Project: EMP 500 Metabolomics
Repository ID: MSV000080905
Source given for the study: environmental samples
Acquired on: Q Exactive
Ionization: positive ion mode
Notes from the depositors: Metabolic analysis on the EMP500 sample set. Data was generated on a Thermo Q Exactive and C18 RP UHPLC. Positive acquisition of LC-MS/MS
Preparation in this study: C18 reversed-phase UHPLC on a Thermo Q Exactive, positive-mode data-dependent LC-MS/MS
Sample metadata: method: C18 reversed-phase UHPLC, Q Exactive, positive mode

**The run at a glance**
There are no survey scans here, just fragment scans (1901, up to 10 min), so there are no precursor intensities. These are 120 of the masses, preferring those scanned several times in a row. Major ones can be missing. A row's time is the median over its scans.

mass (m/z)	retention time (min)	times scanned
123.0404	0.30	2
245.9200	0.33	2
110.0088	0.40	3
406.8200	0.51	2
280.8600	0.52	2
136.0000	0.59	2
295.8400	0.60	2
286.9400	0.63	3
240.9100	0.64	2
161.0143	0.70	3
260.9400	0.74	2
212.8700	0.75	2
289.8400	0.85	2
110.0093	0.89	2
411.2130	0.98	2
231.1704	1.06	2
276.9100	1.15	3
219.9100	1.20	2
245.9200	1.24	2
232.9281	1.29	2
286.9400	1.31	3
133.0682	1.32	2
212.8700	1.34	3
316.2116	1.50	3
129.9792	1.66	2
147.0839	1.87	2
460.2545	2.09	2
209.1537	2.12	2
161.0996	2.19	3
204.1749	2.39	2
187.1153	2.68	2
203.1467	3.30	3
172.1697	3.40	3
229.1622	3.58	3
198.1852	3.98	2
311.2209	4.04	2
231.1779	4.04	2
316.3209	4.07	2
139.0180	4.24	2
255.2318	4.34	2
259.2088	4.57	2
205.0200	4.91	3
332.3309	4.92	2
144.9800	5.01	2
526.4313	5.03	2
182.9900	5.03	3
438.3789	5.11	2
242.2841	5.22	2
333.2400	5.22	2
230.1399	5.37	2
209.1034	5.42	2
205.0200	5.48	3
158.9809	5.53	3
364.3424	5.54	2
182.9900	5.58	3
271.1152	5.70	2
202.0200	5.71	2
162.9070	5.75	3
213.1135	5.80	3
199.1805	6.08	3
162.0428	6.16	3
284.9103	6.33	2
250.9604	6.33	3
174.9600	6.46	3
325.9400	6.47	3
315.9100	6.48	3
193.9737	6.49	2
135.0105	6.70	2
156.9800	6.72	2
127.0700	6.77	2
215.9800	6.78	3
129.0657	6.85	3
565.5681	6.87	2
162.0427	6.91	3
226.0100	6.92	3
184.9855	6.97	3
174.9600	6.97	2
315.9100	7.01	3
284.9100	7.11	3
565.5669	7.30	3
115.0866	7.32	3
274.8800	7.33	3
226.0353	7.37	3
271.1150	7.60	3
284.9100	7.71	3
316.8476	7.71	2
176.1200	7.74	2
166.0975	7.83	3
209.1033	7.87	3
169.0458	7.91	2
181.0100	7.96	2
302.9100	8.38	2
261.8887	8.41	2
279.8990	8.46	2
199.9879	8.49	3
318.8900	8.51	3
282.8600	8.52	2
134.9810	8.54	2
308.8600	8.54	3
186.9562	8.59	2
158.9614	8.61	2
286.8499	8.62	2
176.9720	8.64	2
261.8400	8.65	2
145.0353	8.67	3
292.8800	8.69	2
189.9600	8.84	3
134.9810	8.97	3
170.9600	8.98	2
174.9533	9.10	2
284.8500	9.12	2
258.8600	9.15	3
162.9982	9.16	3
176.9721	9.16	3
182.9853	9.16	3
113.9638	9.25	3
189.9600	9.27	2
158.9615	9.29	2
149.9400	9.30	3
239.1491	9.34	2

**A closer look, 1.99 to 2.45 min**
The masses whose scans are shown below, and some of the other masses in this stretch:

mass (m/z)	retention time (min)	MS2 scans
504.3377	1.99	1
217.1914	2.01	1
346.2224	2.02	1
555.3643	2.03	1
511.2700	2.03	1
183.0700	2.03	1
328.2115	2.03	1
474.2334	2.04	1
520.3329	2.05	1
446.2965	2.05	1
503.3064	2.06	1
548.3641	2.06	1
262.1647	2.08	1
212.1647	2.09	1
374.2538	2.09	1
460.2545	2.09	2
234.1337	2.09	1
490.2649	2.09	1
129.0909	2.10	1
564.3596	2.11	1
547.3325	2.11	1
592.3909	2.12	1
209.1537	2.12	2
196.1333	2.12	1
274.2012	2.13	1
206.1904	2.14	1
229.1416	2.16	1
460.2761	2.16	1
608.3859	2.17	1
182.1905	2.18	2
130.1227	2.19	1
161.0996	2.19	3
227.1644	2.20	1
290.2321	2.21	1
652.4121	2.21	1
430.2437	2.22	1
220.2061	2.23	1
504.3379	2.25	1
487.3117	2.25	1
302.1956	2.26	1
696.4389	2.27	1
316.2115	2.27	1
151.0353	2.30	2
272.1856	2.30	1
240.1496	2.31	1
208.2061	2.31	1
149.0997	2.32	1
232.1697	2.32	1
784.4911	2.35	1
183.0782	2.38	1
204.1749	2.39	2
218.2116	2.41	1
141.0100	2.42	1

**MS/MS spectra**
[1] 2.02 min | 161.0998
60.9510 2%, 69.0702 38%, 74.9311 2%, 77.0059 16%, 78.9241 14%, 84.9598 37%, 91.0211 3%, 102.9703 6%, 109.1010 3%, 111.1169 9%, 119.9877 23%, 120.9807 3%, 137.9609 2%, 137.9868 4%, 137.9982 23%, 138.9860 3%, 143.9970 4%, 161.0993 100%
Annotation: Peaks explained: 111.1169 C8H15+, 109.1010 C8H13+, 91.0211 C3H7OS+, 77.0059 C2H5OS+, 69.0702 C5H9+. Likely formula C8H16OS ([M+H]+, ion C8H17OS+).

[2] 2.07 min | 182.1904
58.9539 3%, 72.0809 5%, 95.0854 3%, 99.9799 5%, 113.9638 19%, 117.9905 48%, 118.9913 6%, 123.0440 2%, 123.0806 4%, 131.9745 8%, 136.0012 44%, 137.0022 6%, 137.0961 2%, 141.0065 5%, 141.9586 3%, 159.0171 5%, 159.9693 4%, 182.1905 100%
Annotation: Ion formula C12H24N+; adduct and structure open. This scan alone may not settle the call. Much of the strong signal is not assigned to this ion.

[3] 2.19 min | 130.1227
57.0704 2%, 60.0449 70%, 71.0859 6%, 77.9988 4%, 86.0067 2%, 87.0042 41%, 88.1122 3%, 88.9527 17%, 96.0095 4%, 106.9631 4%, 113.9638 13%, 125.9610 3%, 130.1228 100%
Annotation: Assigned ions: 88.1122 C5H14N+, 71.0859 C5H11+, 60.0449 C2H6NO+. Best ion formula, uncertain: C7H16NO+.

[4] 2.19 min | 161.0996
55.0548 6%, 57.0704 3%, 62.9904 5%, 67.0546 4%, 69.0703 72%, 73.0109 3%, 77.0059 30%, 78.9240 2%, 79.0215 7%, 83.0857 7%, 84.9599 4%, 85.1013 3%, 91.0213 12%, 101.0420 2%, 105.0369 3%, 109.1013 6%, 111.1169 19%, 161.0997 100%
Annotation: Peaks explained: 111.1169 C8H15+, 77.0059 C2H5OS+, 69.0703 C5H9+. Likely formula C8H16OS ([M+H]+, ion C8H17OS+). Confidence 0.85.
Structure candidates for C8H16OS [M+H]+, most likely first:
  1-sulfinyloctane, CCCCCCCC=S=O, p=22%
  3-butyl-1-oxido-2,3,4,5-tetrahydrothiophen-1-ium, CCCCC1CC[S+]([O-])C1, p=4%
  2,4,6-trimethylthiane 1-oxide, CC1CC(C)S(=O)C(C)C1, p=4%
  not listed, p=70%

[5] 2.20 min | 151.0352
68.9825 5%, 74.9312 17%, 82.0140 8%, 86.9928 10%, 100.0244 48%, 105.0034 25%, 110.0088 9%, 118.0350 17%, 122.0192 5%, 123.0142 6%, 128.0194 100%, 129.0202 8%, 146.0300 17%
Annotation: Probably not a sample metabolite as such: magnesium adduct ion, MgC5H7N2O2+. Confidence 0.79.

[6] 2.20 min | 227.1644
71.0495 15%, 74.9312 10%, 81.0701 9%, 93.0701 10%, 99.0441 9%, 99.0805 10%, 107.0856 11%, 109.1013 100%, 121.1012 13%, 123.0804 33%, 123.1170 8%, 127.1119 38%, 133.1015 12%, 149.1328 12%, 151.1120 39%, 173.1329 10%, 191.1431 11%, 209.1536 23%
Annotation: Peaks explained: 151.1120 C10H15O+, 127.1119 C8H15O+, 123.0804 C8H11O+, 109.1013 C8H13+. Ion formula C13H23O3+; adduct and structure open. Confidence 1.00.

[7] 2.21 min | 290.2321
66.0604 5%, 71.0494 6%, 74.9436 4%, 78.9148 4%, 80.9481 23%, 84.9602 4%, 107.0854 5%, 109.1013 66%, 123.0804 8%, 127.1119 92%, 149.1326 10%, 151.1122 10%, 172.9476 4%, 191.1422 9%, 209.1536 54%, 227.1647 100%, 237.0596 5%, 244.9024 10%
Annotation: Fragments: 227.1647 C13H23O3+, 127.1119 C8H15O+, 109.1013 C8H13+. Best ion formula, uncertain: C15H32NO4+. Confidence 0.85.

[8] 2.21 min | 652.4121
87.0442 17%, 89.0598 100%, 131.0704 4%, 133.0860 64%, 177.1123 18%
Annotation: Fragments: 177.1123 C8H17O4+, 133.0860 C6H13O3+, 89.0598 C4H9O2+, 87.0442 C4H7O2+. Tentative: HO-PEG14-OH (C28H58O15, [M+NH4]+), OCCOCCOCCOCCOCCOCCOCCOCCOCCOCCOCCOCCOCCOCCO, or a close isomer.

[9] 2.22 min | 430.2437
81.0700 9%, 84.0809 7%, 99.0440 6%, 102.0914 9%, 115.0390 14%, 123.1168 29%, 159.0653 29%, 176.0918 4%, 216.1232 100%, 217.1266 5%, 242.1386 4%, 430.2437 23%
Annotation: Peaks explained: 216.1232 C10H18NO4+, 159.0653 C7H11O4+, 123.1168 C9H15+. [M+H]+ of C21H35NO8, probably COC(=O)CCC(=O)OCCN1C(C)(C)CC(OC(=O)CCC(=O)OC)CC1(C)C. Confidence 0.78. Class: Carboxylic acids and derivatives.
Structure candidates for C21H35NO8 [M+H]+, most likely first:
  COC(=O)CCC(=O)OCCN1C(C)(C)CC(OC(=O)CCC(=O)OC)CC1(C)C, p=78%
  not listed, p=22%

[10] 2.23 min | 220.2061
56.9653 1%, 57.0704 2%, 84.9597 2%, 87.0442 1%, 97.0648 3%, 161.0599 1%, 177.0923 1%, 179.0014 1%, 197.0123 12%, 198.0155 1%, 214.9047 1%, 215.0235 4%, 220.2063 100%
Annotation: Small ions: 57.0704 C4H9+.

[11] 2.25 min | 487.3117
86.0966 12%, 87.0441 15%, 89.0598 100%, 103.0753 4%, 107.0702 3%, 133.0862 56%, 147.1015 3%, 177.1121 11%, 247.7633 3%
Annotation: Small ions: 133.0862 C6H13O3+, 89.0598 C4H9O2+, 87.0441 C4H7O2+, 86.0966 C5H12N+. Often a marker: 133.0862 (polyethylene glycol unit), 89.0598 (polyethylene glycol unit); isomers are possible.

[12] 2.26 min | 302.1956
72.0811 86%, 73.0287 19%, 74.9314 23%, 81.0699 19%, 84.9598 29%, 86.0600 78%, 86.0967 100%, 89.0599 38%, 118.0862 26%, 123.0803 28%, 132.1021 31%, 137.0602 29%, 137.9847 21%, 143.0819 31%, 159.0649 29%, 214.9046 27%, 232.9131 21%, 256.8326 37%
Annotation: Fragment formulas: 86.0967 C5H12N+, 72.0811 C4H10N+. Best ion formula, uncertain: C15H28NO5+. Confidence 0.61.

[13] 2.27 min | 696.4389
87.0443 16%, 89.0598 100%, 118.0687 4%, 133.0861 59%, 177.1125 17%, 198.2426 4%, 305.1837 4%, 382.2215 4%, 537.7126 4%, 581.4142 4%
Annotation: Assigned product ions: 177.1125 C8H17O4+, 133.0861 C6H13O3+, 89.0598 C4H9O2+. [M+NH4]+ of C30H62O16, probably HO-PEG15-OH, OCCOCCOCCOCCOCCOCCOCCOCCOCCOCCOCCOCCOCCOCCOCCO. Confidence 0.88. Class: Organooxygen compounds.
Structure candidates for C30H62O16 [M+NH4]+, most likely first:
  HO-PEG15-OH, OCCOCCOCCOCCOCCOCCOCCOCCOCCOCCOCCOCCOCCOCCOCCO, p=88%
  not listed, p=12%

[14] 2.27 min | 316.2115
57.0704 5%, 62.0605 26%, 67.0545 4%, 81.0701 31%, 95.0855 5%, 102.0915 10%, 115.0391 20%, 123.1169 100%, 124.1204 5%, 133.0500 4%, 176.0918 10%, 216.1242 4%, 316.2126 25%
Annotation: Fragment formulas: 123.1169 C9H15+, 81.0701 C6H9+. Likely formula C16H29NO5 ([M+H]+, ion C16H30NO5+). Confidence 0.89.
Structure candidates for C16H29NO5 [M+H]+, most likely first:
  COC(=O)CCC(=O)OC1CC(C)(C)N(CCO)C(C)(C)C1 (in silico), p=16%
  COC(=O)CCC(=O)OCCN1C(C)(C)CC(O)CC1(C)C, p=6%
  not listed, p=78%

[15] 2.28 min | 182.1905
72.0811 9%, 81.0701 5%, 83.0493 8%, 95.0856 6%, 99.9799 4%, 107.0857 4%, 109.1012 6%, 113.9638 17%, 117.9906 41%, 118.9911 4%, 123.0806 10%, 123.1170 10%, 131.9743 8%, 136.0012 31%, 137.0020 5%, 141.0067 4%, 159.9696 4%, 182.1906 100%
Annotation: Mass differences fit C3H9N to 123.1170. Best ion formula, uncertain: C12H24N+. This scan alone may not settle the call.

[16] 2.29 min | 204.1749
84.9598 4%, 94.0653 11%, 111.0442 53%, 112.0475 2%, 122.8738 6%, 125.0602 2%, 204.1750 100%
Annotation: Best ion formula, uncertain: C14H22N+. This scan alone may not settle the call.

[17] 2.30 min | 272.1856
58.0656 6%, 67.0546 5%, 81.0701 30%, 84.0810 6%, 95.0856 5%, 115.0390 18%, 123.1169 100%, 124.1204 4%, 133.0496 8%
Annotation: Assigned ions: 123.1169 C9H15+, 81.0701 C6H9+. Ion formula C14H26NO4+; adduct and structure open. Confidence 1.00.

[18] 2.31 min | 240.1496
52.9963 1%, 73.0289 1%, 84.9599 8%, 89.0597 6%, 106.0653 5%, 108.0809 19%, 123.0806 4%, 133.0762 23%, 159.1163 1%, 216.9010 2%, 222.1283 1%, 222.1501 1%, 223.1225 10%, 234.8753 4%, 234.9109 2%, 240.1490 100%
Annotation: Mass differences fit NH3 to 223.1225. [M+H]+ of C15H17N3; best candidate, uncertain: Ditolylguanidine, Cc1ccccc1N=C(N)Nc1ccccc1C. This spectrum alone may not be enough to confirm it. Confidence 0.65.
Structure candidates for C15H17N3 [M+H]+, most likely first:
  Ditolylguanidine, Cc1ccccc1N=C(N)Nc1ccccc1C, p=65%
  not listed, p=35%

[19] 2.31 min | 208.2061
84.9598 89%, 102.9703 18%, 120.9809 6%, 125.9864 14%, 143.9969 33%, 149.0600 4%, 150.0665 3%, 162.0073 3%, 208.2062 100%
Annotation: Best ion formula, uncertain: C14H26N+. This ion alone may not settle the call. Much of the strong signal is not assigned to this ion.

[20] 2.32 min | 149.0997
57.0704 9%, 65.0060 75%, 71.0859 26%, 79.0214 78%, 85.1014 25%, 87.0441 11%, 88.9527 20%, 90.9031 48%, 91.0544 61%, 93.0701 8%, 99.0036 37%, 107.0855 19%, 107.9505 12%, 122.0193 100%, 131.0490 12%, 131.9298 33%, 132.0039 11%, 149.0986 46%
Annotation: Fragment formulas: 79.0214 C2H7OS+, 71.0859 C5H11+, 65.0060 CH5OS+. Likely formula C7H16OS ([M+H]+, ion C7H17OS+).

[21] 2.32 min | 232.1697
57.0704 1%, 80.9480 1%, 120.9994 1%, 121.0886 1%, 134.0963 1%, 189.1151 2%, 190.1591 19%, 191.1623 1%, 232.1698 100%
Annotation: Mass differences fit C2H2O to 190.1591. Assigned product ions: 190.1591 C13H20N+, 134.0963 C9H12N+, 57.0704 C4H9+. Likely formula C15H21NO ([M+H]+, ion C15H22NO+). Confidence 0.75.

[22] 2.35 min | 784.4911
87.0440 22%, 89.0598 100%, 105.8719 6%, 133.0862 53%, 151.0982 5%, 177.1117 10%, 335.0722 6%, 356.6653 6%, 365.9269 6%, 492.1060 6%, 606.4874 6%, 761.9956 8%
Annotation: Fragment formulas: 133.0862 C6H13O3+, 89.0598 C4H9O2+, 87.0440 C4H7O2+. [M+NH4]+ of C34H70O18, probably HO-PEG17-OH, OCCOCCOCCOCCOCCOCCOCCOCCOCCOCCOCCOCCOCCOCCOCCOCCOCCO. Confidence 0.85. Class: Organooxygen compounds.
Structure candidates for C34H70O18 [M+NH4]+, most likely first:
  HO-PEG17-OH, OCCOCCOCCOCCOCCOCCOCCOCCOCCOCCOCCOCCOCCOCCOCCOCCOCCO, p=85%
  not listed, p=15%

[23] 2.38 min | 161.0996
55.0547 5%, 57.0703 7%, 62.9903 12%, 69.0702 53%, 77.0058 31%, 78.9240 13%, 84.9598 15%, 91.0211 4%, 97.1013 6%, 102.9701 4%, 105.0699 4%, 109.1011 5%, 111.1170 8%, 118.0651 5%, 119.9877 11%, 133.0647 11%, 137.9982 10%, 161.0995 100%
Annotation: Peaks explained: 77.0058 C2H5OS+, 69.0702 C5H9+, 62.9903 CH3OS+. Likely formula C8H16OS ([M+H]+, ion C8H17OS+). Confidence 0.76.
Structure candidates for C8H16OS [M+H]+, most likely first:
  1-sulfinyloctane, CCCCCCCC=S=O, p=21%
  not listed, p=79%

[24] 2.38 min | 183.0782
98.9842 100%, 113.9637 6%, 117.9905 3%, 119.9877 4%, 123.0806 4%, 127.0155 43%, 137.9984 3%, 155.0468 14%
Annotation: Mass differences fit C2H4 to 155.0468, C4H8 to 127.0155. C6H15O4P, seen as [M+H]+; assigned to Triethyl phosphate, CCOP(=O)(OCC)OCC. This scan alone may not settle the call. Confidence 0.91.
Structure candidates for C6H15O4P [M+H]+, most likely first:
  Triethyl phosphate, CCOP(=O)(OCC)OCC, p=91%
  not listed, p=9%

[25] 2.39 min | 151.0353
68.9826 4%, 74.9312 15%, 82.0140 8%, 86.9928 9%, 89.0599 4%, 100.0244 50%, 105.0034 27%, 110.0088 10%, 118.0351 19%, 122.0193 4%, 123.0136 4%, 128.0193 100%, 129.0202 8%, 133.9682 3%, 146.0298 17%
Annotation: Probably not a sample metabolite as such: magnesium adduct ion, MgC5H7N2O2+. Confidence 0.79.

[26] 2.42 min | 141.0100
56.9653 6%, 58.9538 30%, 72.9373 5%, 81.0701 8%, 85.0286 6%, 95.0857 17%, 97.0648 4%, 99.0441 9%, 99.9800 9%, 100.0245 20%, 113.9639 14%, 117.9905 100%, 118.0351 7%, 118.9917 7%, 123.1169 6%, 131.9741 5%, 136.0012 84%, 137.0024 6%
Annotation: Not annotated.

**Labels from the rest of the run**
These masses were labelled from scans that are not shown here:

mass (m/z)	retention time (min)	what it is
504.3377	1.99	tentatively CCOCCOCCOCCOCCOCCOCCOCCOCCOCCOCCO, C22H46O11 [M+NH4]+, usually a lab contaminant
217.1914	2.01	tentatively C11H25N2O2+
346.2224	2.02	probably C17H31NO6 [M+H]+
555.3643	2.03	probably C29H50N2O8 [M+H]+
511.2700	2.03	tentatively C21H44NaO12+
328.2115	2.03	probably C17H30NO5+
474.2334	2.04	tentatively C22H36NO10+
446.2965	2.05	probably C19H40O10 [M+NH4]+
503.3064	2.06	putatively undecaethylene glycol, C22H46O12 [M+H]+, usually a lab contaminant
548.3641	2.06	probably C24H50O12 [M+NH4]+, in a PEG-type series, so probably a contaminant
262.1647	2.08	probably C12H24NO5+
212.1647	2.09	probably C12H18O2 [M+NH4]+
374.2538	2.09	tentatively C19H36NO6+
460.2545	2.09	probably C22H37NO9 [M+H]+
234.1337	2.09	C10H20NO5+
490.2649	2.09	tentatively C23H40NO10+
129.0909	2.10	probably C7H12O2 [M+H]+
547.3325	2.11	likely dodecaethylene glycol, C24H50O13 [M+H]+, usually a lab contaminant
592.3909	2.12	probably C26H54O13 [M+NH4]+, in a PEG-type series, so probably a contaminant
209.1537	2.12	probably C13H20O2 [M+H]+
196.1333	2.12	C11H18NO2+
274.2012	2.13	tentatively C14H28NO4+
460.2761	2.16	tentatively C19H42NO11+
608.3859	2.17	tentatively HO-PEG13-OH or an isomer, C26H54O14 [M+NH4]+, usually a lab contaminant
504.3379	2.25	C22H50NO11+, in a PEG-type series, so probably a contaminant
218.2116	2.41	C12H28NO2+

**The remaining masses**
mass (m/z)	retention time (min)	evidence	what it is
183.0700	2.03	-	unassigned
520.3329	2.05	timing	probably [M+NH4]+ of the molecule that gives 503.3064 (putatively undecaethylene glycol), usually a lab contaminant
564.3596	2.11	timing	probably [M+NH4]+ of the molecule that gives 547.3325 (likely dodecaethylene glycol), usually a lab contaminant
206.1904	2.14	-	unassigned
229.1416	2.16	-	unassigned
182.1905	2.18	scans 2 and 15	probably C12H24N+ (the spectrum may be mixed)
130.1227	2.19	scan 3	tentatively C7H16NO+
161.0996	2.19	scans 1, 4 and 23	probably C8H16OS [M+H]+
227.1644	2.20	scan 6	C13H23O3+
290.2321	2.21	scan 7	tentatively C15H32NO4+
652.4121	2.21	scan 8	tentatively HO-PEG14-OH or an isomer, C28H58O15 [M+NH4]+, usually a lab contaminant
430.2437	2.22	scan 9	likely COC(=O)CCC(=O)OCCN1C(C)(C)CC(OC(=O)CCC(=O)OC)CC1(C)C, C21H35NO8 [M+H]+, usually a lab contaminant
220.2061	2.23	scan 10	unassigned
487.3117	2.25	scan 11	unassigned
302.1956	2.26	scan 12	tentatively C15H28NO5+
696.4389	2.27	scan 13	likely HO-PEG15-OH, C30H62O16 [M+NH4]+, usually a lab contaminant
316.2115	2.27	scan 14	probably C16H29NO5 [M+H]+
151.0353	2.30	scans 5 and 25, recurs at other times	probably a magnesium adduct ion (perhaps background, or a peak's tail)
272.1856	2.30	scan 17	C14H26NO4+
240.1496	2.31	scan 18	tentatively Ditolylguanidine, C15H17N3 [M+H]+, usually a lab contaminant
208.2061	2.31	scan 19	tentatively C14H26N+ (the spectrum may be mixed)
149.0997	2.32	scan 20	probably C7H16OS [M+H]+
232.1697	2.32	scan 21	probably C15H21NO [M+H]+
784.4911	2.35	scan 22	likely HO-PEG17-OH, C34H70O18 [M+NH4]+, usually a lab contaminant
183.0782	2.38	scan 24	likely Triethyl phosphate, C6H15O4P [M+H]+, usually a lab contaminant
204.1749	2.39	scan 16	tentatively C14H22N+
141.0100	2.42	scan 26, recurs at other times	unassigned (perhaps background, or a peak's tail)

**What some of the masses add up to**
- At 2.06 min, 2 masses probably come from one molecule, putatively undecaethylene glycol (C22H46O12), usually a lab contaminant: 503.3064 [M+H]+ and 520.3329 [M+NH4]+.
- At 2.11 min, 2 masses probably come from one molecule, likely dodecaethylene glycol (C24H50O13), usually a lab contaminant: 547.3325 [M+H]+ and 564.3596 [M+NH4]+.